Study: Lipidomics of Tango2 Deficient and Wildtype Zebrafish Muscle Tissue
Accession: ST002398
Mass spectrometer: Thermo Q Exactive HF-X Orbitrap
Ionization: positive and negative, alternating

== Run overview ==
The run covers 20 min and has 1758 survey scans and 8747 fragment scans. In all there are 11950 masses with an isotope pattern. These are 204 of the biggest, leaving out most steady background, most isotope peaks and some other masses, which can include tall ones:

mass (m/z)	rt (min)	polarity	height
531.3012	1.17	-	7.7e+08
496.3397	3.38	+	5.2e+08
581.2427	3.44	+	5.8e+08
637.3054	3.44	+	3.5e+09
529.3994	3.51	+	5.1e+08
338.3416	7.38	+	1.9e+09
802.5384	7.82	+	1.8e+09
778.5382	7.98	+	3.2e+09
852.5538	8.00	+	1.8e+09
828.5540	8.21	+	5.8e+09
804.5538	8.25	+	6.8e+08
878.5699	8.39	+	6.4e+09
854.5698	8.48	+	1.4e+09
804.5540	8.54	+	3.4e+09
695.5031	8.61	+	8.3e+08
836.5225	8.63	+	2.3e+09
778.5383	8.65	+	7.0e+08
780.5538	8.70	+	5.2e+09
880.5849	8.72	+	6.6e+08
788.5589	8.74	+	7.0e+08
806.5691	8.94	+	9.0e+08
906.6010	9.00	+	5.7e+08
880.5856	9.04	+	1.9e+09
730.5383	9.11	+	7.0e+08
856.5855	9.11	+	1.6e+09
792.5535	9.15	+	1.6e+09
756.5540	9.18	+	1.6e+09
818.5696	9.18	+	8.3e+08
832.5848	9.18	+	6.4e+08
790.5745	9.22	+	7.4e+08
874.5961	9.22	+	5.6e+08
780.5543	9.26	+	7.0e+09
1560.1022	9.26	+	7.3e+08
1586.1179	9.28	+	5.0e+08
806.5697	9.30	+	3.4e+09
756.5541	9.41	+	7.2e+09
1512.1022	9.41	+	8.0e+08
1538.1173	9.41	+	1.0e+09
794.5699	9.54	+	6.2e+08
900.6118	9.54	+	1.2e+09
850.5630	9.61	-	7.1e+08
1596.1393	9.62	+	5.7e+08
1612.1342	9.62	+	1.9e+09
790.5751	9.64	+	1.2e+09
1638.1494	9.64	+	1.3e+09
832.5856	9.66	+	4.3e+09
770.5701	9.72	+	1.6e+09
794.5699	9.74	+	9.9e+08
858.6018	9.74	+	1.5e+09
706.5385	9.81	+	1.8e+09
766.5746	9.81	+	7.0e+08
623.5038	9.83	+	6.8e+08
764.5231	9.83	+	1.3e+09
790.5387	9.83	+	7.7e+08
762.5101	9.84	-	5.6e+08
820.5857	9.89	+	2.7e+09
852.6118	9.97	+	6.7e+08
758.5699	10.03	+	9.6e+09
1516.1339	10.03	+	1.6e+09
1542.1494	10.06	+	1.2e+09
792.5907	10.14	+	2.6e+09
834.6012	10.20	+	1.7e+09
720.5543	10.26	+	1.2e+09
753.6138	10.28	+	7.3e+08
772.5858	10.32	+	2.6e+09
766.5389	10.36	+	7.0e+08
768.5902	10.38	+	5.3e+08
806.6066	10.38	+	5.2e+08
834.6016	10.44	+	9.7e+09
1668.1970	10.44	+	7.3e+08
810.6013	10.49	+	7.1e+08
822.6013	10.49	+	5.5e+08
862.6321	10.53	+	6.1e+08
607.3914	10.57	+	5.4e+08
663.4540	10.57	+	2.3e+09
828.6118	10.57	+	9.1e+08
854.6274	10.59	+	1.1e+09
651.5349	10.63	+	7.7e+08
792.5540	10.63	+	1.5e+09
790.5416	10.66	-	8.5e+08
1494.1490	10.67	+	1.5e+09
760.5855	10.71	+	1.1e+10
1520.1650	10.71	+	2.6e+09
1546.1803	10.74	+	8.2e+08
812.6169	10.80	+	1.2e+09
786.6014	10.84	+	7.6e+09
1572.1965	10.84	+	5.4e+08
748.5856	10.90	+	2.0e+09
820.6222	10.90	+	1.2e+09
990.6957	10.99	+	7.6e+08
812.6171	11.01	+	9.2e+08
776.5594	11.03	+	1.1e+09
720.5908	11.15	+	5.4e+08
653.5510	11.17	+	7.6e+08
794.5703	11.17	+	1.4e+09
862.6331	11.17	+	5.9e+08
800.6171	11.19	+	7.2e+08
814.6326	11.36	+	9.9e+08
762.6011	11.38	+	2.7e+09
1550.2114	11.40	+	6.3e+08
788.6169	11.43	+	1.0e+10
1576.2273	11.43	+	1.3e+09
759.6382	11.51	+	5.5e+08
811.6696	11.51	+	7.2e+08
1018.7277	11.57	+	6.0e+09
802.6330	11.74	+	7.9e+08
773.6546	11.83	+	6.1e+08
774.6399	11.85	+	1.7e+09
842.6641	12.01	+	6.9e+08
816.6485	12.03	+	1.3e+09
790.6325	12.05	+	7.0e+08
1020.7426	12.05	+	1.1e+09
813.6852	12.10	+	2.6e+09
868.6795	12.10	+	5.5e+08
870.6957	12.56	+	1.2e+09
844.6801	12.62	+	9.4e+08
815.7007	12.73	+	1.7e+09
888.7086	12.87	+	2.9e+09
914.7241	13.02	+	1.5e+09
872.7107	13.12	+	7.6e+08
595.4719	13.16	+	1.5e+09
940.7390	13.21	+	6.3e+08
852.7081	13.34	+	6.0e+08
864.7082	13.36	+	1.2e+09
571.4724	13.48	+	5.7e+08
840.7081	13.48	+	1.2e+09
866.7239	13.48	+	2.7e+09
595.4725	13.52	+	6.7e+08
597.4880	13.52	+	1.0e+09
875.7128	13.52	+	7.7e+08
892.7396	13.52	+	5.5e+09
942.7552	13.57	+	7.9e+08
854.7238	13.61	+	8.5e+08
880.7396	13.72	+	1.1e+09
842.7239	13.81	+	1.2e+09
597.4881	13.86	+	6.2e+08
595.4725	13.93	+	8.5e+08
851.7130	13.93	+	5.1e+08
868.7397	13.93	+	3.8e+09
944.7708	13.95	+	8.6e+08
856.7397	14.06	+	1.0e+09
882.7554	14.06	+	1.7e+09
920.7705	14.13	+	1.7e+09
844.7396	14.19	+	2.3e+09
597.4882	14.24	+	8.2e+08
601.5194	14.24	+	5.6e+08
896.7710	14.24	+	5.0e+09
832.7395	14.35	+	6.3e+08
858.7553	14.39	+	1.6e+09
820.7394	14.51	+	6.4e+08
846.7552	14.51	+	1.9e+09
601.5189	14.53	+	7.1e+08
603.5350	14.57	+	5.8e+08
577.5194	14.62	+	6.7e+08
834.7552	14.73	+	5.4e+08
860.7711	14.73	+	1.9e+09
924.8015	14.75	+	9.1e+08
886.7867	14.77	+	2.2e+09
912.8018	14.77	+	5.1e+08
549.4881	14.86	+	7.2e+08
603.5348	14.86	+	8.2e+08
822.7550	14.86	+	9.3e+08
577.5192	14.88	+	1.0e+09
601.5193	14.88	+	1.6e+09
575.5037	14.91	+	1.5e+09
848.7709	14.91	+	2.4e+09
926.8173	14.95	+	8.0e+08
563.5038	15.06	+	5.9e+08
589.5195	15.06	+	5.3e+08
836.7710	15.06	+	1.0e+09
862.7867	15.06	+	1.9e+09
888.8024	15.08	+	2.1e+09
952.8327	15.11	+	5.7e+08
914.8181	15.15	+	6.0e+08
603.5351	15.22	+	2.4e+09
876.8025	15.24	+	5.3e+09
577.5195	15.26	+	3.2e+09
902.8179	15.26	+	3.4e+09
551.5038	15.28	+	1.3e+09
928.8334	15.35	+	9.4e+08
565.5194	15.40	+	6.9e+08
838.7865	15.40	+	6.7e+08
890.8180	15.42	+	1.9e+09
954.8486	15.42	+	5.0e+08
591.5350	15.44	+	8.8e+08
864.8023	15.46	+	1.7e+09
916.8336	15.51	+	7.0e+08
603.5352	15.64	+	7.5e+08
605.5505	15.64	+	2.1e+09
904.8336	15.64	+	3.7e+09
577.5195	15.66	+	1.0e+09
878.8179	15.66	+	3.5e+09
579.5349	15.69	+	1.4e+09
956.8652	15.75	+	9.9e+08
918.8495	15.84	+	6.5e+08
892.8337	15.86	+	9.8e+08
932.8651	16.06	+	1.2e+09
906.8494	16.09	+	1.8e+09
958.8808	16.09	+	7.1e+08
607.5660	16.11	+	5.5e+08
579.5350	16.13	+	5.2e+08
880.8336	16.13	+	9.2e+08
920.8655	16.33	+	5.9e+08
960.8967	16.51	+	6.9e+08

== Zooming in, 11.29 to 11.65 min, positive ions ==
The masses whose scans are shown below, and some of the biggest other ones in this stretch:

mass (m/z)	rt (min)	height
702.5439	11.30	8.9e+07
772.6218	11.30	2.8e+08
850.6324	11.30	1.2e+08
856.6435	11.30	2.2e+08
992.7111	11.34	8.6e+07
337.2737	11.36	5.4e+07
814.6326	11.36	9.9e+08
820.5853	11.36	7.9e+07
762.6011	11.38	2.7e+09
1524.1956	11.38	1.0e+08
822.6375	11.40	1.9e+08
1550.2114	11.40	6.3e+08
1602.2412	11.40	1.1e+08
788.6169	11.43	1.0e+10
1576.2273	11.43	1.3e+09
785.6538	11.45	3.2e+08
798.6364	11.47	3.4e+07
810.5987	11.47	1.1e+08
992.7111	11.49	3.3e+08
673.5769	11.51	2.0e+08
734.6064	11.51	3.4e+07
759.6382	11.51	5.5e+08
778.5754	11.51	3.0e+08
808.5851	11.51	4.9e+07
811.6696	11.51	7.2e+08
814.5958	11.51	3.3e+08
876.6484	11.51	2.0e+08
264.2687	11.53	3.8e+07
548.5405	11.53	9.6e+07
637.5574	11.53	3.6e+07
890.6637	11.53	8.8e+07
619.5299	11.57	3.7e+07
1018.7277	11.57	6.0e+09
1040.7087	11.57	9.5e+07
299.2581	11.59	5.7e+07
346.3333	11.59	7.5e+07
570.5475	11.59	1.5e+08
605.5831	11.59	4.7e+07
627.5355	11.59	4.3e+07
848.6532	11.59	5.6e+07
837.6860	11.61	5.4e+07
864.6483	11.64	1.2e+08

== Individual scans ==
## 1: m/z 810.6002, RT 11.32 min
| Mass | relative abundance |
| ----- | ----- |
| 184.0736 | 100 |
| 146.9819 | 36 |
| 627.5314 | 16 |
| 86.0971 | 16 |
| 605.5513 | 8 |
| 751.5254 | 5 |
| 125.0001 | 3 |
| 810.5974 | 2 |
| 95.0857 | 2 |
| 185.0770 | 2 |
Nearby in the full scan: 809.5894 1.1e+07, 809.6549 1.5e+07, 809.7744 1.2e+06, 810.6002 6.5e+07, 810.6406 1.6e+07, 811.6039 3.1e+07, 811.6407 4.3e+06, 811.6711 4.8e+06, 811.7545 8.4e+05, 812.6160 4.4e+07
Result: Ion C46H85NO8P+, likely [M+H]+ of C46H84NO8P; structure open. Confidence 0.90. Class: Glycerophospholipids.
Peak assignments:
  86.0971 C5H12N+
  184.0736 C5H15NO4P+
  605.5513 C39H73O4+
  810.5974 C46H85NO8P+ (precursor)

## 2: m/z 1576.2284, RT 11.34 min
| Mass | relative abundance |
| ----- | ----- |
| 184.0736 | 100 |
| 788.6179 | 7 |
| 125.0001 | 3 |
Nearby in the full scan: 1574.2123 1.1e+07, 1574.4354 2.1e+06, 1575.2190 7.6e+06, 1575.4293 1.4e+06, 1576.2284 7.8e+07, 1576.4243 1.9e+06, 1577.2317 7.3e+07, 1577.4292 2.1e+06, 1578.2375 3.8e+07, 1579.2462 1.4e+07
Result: Lipid PC 36:1 (C44H86NO8P, [2M+H]+); chains and positions are not fixed. This ion alone may not settle the call. Confidence 0.92.
Peak assignments:
  184.0736 C5H15NO4P+

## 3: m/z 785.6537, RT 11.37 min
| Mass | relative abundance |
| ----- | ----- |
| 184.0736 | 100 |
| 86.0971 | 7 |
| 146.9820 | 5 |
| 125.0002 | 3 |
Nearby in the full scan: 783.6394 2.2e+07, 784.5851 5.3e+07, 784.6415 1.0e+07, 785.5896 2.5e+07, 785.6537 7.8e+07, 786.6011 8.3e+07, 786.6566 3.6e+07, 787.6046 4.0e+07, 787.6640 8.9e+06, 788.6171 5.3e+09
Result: Lipid SM 40:2;O2 (C45H89N2O6P, [M+H]+); chains and positions are not fixed. Confidence 0.96.
Peak assignments:
  86.0971 C5H12N+
  184.0736 C5H15NO4P+

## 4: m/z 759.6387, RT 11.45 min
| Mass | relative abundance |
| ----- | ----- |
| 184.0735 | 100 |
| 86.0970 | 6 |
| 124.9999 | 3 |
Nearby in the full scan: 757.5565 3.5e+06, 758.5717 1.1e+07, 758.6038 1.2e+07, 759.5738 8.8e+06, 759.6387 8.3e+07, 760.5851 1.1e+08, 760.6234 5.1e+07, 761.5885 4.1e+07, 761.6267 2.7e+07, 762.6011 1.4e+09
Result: Ion C43H88N2O6P+, likely [M+H]+ of C43H87N2O6P; structure open. Confidence 0.99. Class: Sphingolipids.
Peak assignments:
  86.0970 C5H12N+
  184.0735 C5H15NO4P+

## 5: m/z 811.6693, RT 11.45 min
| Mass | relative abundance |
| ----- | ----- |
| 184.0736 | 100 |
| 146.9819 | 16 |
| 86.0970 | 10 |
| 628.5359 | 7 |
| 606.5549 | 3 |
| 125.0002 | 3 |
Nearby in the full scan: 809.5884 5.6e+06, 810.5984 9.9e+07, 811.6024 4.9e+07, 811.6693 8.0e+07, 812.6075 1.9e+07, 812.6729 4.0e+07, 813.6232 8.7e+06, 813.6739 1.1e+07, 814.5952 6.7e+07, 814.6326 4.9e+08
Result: Lipid SM 42:3;O2 (C47H91N2O6P, [M+H]+); chains and positions are not fixed. Confidence 0.99.
Peak assignments:
  86.0970 C5H12N+
  184.0736 C5H15NO4P+

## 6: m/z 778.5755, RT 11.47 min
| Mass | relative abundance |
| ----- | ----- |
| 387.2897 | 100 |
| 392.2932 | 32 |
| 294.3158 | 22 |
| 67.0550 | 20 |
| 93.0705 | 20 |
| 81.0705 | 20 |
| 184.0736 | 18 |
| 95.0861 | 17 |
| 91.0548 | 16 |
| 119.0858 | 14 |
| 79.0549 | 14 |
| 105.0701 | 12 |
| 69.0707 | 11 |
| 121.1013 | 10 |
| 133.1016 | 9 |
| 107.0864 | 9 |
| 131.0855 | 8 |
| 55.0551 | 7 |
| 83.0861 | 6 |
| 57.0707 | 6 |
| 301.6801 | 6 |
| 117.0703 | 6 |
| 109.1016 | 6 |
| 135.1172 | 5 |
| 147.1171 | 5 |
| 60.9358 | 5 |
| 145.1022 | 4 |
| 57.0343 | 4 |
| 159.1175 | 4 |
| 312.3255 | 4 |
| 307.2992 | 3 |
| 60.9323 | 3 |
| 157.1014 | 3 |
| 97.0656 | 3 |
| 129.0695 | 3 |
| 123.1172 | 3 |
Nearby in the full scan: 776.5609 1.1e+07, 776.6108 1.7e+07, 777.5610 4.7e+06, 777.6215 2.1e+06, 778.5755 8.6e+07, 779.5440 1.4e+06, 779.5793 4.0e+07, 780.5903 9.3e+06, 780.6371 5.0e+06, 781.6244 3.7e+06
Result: Composition C45H81NO7P+; not identified further. Confidence 1.00. Class: Glycerophospholipids.
Peak assignments:
  55.0551 C4H7+
  57.0707 C4H9+
  67.0550 C5H7+
  69.0707 C5H9+
  79.0549 C6H7+
  81.0705 C6H9+
  83.0861 C6H11+
  91.0548 C7H7+
  93.0705 C7H9+
  95.0861 C7H11+
  105.0701 C8H9+
  107.0864 C8H11+
  109.1016 C8H13+
  117.0703 C9H9+
  119.0858 C9H11+
  121.1013 C9H13+
  131.0855 C10H11+
  133.1016 C10H13+
  135.1172 C10H15+
  145.1022 C11H13+
  147.1171 C11H15+
  184.0736 C5H15NO4P+
  294.3158 C20H40N+
  387.2897 C25H39O3+
  392.2932 C20H43NO4P+

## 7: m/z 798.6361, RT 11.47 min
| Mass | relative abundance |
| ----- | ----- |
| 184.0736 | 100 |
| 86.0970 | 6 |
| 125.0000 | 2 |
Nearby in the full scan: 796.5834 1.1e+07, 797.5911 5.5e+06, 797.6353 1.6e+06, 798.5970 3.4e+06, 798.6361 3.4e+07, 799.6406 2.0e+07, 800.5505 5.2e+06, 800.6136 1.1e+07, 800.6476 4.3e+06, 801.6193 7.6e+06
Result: ether phosphatidylcholine; PC O-38:3; C46H88NO7P; [M+H]+.
Peak assignments:
  86.0970 C5H12N+
  184.0736 C5H15NO4P+

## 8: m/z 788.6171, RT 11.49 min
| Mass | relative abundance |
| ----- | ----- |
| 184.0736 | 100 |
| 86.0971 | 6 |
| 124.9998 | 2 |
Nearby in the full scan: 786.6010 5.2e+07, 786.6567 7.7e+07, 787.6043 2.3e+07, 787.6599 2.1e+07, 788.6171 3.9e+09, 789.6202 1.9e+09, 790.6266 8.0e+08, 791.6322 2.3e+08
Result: Comes out with scan 2, and the two masses fit one molecule, C44H86NO8P, as [2M+H]+ there and [M+H]+ here. Lipid PC 36:1 (C44H86NO8P, [M+H]+); chains and positions are not fixed. Confidence 0.95.
Peak assignments:
  86.0971 C5H12N+
  184.0736 C5H15NO4P+

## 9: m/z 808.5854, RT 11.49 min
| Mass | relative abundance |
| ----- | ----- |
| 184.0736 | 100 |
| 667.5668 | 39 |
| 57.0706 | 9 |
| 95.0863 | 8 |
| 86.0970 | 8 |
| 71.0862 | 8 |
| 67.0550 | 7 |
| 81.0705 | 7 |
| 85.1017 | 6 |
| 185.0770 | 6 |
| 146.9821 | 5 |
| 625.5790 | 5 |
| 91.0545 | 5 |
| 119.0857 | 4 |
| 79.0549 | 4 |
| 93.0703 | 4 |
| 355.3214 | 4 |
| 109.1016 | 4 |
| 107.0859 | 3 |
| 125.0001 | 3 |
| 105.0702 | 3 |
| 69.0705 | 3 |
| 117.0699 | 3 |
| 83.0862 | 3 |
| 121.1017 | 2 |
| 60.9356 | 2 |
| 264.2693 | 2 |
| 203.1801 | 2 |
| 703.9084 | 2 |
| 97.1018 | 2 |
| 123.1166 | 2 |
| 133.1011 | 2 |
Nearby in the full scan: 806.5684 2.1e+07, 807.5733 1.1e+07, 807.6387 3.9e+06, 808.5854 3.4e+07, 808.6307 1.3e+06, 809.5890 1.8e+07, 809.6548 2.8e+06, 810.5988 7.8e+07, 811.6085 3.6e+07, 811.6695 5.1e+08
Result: Composition C46H83NO8P+; not identified further. Confidence 0.98. Class: Glycerophospholipids.
Peak assignments:
  57.0706 C4H9+
  67.0550 C5H7+
  71.0862 C5H11+
  81.0705 C6H9+
  85.1017 C6H13+
  86.0970 C5H12N+
  91.0545 C7H7+
  95.0863 C7H11+
  119.0857 C9H11+
  184.0736 C5H15NO4P+
  625.5790 C39H77O5+

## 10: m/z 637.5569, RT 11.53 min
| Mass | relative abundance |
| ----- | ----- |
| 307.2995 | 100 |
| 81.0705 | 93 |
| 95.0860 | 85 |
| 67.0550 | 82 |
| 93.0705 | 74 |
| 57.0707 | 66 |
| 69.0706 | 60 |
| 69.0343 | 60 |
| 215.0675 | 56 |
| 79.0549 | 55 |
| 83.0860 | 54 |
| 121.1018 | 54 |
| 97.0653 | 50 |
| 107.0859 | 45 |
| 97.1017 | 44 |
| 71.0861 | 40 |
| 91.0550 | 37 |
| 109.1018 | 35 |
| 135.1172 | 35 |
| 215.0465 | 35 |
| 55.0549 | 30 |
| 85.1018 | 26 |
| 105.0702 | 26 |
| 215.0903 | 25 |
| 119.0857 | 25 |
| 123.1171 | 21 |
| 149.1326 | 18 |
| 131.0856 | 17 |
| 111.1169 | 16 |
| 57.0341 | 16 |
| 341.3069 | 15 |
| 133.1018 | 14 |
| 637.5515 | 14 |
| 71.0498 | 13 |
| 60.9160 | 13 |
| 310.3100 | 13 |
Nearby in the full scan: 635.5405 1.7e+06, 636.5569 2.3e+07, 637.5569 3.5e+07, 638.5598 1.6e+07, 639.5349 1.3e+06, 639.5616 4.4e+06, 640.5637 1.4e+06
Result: Tentative composition C43H73O3+. Confidence 0.74.
Peak assignments:
  55.0549 C4H7+
  57.0341 C3H5O+
  57.0707 C4H9+
  67.0550 C5H7+
  69.0343 C4H5O+
  69.0706 C5H9+
  71.0498 C4H7O+
  71.0861 C5H11+
  79.0549 C6H7+
  81.0705 C6H9+
  83.0860 C6H11+
  85.1018 C6H13+
  91.0550 C7H7+
  93.0705 C7H9+
  95.0860 C7H11+
  97.0653 C6H9O+
  97.1017 C7H13+
  105.0702 C8H9+
  107.0859 C8H11+
  109.1018 C8H13+
  111.1169 C8H15+
  119.0857 C9H11+
  121.1018 C9H13+
  123.1171 C9H15+
  131.0856 C10H11+
  133.1018 C10H13+
  135.1172 C10H15+
  149.1326 C11H17+
  341.3069 C21H41O3+
  637.5515 C43H73O3+ (precursor)

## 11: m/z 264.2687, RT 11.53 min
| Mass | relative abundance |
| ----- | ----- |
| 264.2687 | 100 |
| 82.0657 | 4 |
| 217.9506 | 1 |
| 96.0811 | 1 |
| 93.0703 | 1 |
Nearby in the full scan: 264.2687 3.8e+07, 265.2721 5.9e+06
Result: Composition C18H34N+; not identified further. Possibly formed in the source. Confidence 0.99.
Peak assignments:
  82.0657 C5H8N+
  93.0703 C7H9+
  96.0811 C6H10N+
  264.2687 C18H34N+ (precursor)

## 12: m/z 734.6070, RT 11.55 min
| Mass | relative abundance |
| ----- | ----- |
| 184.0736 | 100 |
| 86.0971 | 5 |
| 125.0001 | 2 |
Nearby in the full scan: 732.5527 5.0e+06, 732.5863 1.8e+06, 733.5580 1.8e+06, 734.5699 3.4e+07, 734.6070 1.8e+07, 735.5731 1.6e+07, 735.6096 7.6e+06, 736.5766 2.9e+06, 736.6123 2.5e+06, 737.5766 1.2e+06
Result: Ion C41H85NO7P+, likely [M+H]+ of C41H84NO7P; structure open. Confidence 0.99. Class: Glycerophospholipids.
Peak assignments:
  86.0971 C5H12N+
  184.0736 C5H15NO4P+

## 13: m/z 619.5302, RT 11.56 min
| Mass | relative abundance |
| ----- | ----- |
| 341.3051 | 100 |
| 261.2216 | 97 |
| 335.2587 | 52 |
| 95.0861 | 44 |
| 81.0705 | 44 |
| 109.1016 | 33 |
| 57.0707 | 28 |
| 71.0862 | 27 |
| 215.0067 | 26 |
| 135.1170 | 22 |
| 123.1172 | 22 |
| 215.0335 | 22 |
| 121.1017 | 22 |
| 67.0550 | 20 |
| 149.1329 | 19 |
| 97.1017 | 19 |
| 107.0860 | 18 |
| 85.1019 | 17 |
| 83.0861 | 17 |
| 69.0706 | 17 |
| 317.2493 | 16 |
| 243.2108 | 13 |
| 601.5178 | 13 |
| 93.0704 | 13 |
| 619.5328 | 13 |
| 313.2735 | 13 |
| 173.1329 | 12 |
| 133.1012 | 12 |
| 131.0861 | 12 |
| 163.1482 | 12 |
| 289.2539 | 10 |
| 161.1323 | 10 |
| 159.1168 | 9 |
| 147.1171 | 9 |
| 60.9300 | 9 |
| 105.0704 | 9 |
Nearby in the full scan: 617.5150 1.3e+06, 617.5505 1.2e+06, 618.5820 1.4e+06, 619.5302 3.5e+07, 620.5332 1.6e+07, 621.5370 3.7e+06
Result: Composition C39H71O5+; not identified further. Confidence 1.00. Class: Glycerolipids.
Peak assignments:
  57.0707 C4H9+
  67.0550 C5H7+
  69.0706 C5H9+
  71.0862 C5H11+
  81.0705 C6H9+
  83.0861 C6H11+
  85.1019 C6H13+
  93.0704 C7H9+
  95.0861 C7H11+
  97.1017 C7H13+
  105.0704 C8H9+
  107.0860 C8H11+
  109.1016 C8H13+
  121.1017 C9H13+
  123.1172 C9H15+
  131.0861 C10H11+
  133.1012 C10H13+
  135.1170 C10H15+
  147.1171 C11H15+
  149.1329 C11H17+
  159.1168 C12H15+
  161.1323 C12H17+
  163.1482 C12H19+
  173.1329 C13H17+
  261.2216 C18H29O+
  289.2539 C20H33O+
  317.2493 C21H33O2+
  335.2587 C21H35O3+
  619.5328 C39H71O5+ (precursor)

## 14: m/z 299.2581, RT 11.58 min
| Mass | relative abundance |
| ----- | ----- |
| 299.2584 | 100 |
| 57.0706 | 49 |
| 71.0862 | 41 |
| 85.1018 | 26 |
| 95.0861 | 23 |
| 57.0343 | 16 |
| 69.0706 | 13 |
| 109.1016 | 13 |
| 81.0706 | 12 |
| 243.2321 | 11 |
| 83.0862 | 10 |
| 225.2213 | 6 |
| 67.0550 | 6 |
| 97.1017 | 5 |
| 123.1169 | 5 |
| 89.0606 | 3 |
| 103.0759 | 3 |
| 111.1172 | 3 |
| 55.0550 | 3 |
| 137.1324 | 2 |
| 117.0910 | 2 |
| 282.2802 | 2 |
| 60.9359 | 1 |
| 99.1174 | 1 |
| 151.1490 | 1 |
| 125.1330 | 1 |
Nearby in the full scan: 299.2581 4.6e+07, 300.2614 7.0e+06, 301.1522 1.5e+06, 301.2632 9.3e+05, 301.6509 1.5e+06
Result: Composition C18H35O3+; not identified further. Confidence 1.00. Class: Glycerolipids.
Peak assignments:
  55.0550 C4H7+
  57.0343 C3H5O+
  57.0706 C4H9+
  67.0550 C5H7+
  69.0706 C5H9+
  71.0862 C5H11+
  81.0706 C6H9+
  83.0862 C6H11+
  85.1018 C6H13+
  95.0861 C7H11+
  97.1017 C7H13+
  103.0759 C5H11O2+
  109.1016 C8H13+
  111.1172 C8H15+
  123.1169 C9H15+
  243.2321 C15H31O2+ loss of C3H4O
  299.2584 C18H35O3+ (precursor)

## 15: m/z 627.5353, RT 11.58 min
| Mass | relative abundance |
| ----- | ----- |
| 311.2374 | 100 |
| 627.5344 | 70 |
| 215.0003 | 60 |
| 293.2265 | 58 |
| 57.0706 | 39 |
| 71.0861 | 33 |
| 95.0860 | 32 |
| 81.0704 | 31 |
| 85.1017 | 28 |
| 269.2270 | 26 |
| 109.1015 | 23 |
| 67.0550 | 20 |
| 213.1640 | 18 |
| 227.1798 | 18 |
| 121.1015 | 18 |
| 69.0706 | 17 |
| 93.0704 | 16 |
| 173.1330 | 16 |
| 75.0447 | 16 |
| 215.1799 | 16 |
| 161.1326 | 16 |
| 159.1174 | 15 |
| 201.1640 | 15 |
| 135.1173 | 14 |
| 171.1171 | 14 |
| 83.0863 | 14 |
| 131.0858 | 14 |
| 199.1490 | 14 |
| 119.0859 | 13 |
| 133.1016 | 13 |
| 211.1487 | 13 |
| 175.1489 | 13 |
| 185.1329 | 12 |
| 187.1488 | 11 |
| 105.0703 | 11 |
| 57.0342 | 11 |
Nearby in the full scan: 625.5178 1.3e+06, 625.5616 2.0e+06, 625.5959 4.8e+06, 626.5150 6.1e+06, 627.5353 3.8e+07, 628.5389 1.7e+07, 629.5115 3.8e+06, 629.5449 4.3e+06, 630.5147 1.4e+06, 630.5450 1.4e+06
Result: Composition C41H71O4+; not identified further. Confidence 0.94. Class: Glycerolipids.
Peak assignments:
  57.0342 C3H5O+
  57.0706 C4H9+
  67.0550 C5H7+
  69.0706 C5H9+
  71.0861 C5H11+
  75.0447 C3H7O2+
  81.0704 C6H9+
  83.0863 C6H11+
  85.1017 C6H13+
  93.0704 C7H9+
  95.0860 C7H11+
  105.0703 C8H9+
  109.1015 C8H13+
  119.0859 C9H11+
  121.1015 C9H13+
  131.0858 C10H11+
  133.1016 C10H13+
  135.1173 C10H15+
  159.1174 C12H15+
  161.1326 C12H17+
  171.1171 C13H15+
  173.1330 C13H17+
  175.1489 C13H19+
  185.1329 C14H17+
  187.1488 C14H19+
  199.1490 C15H19+
  201.1640 C15H21+
  211.1487 C16H19+
  213.1640 C16H21+
  215.1799 C16H23+
  227.1798 C17H23+
  269.2270 C20H29+
  311.2374 C22H31O+
  627.5344 C41H71O4+ (precursor)

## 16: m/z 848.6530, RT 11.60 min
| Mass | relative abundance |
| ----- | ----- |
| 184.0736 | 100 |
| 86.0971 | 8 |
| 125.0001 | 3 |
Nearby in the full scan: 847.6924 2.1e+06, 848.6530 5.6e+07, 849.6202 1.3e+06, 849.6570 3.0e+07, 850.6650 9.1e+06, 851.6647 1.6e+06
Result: ether phosphatidylcholine; PC O-42:6; C50H90NO7P; [M+H]+. Sum composition; the individual chains are not resolved.
Peak assignments:
  86.0971 C5H12N+
  184.0736 C5H15NO4P+

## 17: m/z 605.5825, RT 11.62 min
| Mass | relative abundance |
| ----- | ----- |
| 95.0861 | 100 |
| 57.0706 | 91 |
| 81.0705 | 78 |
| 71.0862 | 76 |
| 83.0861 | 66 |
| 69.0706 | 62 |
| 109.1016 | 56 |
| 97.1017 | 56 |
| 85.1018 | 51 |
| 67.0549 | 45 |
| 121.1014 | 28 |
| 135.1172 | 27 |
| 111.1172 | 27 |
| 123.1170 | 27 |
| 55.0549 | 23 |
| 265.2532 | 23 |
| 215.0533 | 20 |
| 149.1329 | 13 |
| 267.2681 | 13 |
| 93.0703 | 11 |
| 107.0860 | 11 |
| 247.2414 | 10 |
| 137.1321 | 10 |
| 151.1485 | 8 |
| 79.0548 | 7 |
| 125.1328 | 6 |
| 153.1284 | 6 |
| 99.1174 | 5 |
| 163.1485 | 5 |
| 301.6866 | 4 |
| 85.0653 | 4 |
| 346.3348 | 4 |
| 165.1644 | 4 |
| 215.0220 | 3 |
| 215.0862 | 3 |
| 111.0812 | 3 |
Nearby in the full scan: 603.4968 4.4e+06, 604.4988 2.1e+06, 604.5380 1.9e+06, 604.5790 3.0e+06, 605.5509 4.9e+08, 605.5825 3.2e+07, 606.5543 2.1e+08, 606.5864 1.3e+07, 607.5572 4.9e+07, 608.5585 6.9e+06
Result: Small ions: 153.1284 C10H17O+, 151.1485 C11H19+, 149.1329 C11H17+, 135.1172 C10H15+, 125.1328 C9H17+, 123.1170 C9H15+, 121.1014 C9H13+, 111.1172 C8H15+, 109.1016 C8H13+, 107.0860 C8H11+, 99.1174 C7H15+, 97.1017 C7H13+, 95.0861 C7H11+, 93.0703 C7H9+, 85.1018 C6H13+, 83.0861 C6H11+, 81.0705 C6H9+, 79.0548 C6H7+, 71.0862 C5H11+, 69.0706 C5H9+, 67.0549 C5H7+, 57.0706 C4H9+, 55.0549 C4H7+. The spectrum may be mixed.

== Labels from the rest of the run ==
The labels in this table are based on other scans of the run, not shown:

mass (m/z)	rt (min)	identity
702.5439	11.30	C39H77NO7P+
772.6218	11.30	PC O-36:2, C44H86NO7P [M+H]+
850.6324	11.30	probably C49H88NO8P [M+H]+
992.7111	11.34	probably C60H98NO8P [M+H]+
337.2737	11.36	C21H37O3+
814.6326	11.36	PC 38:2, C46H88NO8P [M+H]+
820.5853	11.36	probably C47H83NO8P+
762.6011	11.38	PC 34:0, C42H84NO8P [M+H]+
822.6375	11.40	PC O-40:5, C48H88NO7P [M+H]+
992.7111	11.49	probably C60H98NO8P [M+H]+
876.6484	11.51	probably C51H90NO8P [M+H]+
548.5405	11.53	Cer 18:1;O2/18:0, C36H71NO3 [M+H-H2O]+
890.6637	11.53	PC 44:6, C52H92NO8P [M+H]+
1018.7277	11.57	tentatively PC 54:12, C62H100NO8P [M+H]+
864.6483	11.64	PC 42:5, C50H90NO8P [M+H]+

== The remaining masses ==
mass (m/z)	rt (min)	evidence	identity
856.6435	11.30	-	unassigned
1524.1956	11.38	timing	probably [2M+H]+ of the molecule that gives 762.6011 (PC 34:0)
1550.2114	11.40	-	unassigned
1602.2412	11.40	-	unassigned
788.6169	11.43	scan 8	PC 36:1, C44H86NO8P [M+H]+
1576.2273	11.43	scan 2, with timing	probably [2M+H]+ of the molecule that gives 788.6169 (PC 36:1)
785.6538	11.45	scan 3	SM 40:2;O2, C45H89N2O6P [M+H]+
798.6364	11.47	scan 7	PC O-38:3, C46H88NO7P [M+H]+
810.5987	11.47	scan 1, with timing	probably C46H84NO8P [M+H]+, though it may just be [M+Na]+ of the molecule that gives 788.6169 (PC 36:1)
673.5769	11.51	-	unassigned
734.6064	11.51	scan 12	probably C41H84NO7P [M+H]+
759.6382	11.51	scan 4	probably C43H87N2O6P [M+H]+
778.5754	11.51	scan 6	C45H81NO7P+
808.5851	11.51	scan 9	C46H83NO8P+
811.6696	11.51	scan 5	SM 42:3;O2, C47H91N2O6P [M+H]+
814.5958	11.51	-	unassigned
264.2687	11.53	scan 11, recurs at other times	C18H34N+ (perhaps background, or a peak's tail)
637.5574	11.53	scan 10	tentatively C43H73O3+
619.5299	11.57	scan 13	C39H71O5+
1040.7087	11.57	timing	probably [M+Na]+ of the molecule that gives 1018.7277 (tentatively PC 54:12)
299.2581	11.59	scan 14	C18H35O3+
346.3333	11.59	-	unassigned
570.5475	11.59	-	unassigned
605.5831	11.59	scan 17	unassigned
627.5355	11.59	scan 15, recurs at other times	C41H71O4+ (perhaps background, or a peak's tail)
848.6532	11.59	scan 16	PC O-42:6, C50H90NO7P [M+H]+
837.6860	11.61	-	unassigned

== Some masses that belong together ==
- At 11.38 min, 2 masses probably come from one molecule, PC 34:0 (C42H84NO8P): 762.6011 [M+H]+ and 1524.1956 [2M+H]+.
- At 11.43 min, 2 masses probably come from one molecule, PC 36:1 (C44H86NO8P): 788.6169 [M+H]+ and 1576.2273 [2M+H]+.
- At 11.57 min, 2 masses probably come from one molecule, tentatively PC 54:12 (C62H100NO8P): 1018.7277 [M+H]+ and 1040.7087 [M+Na]+.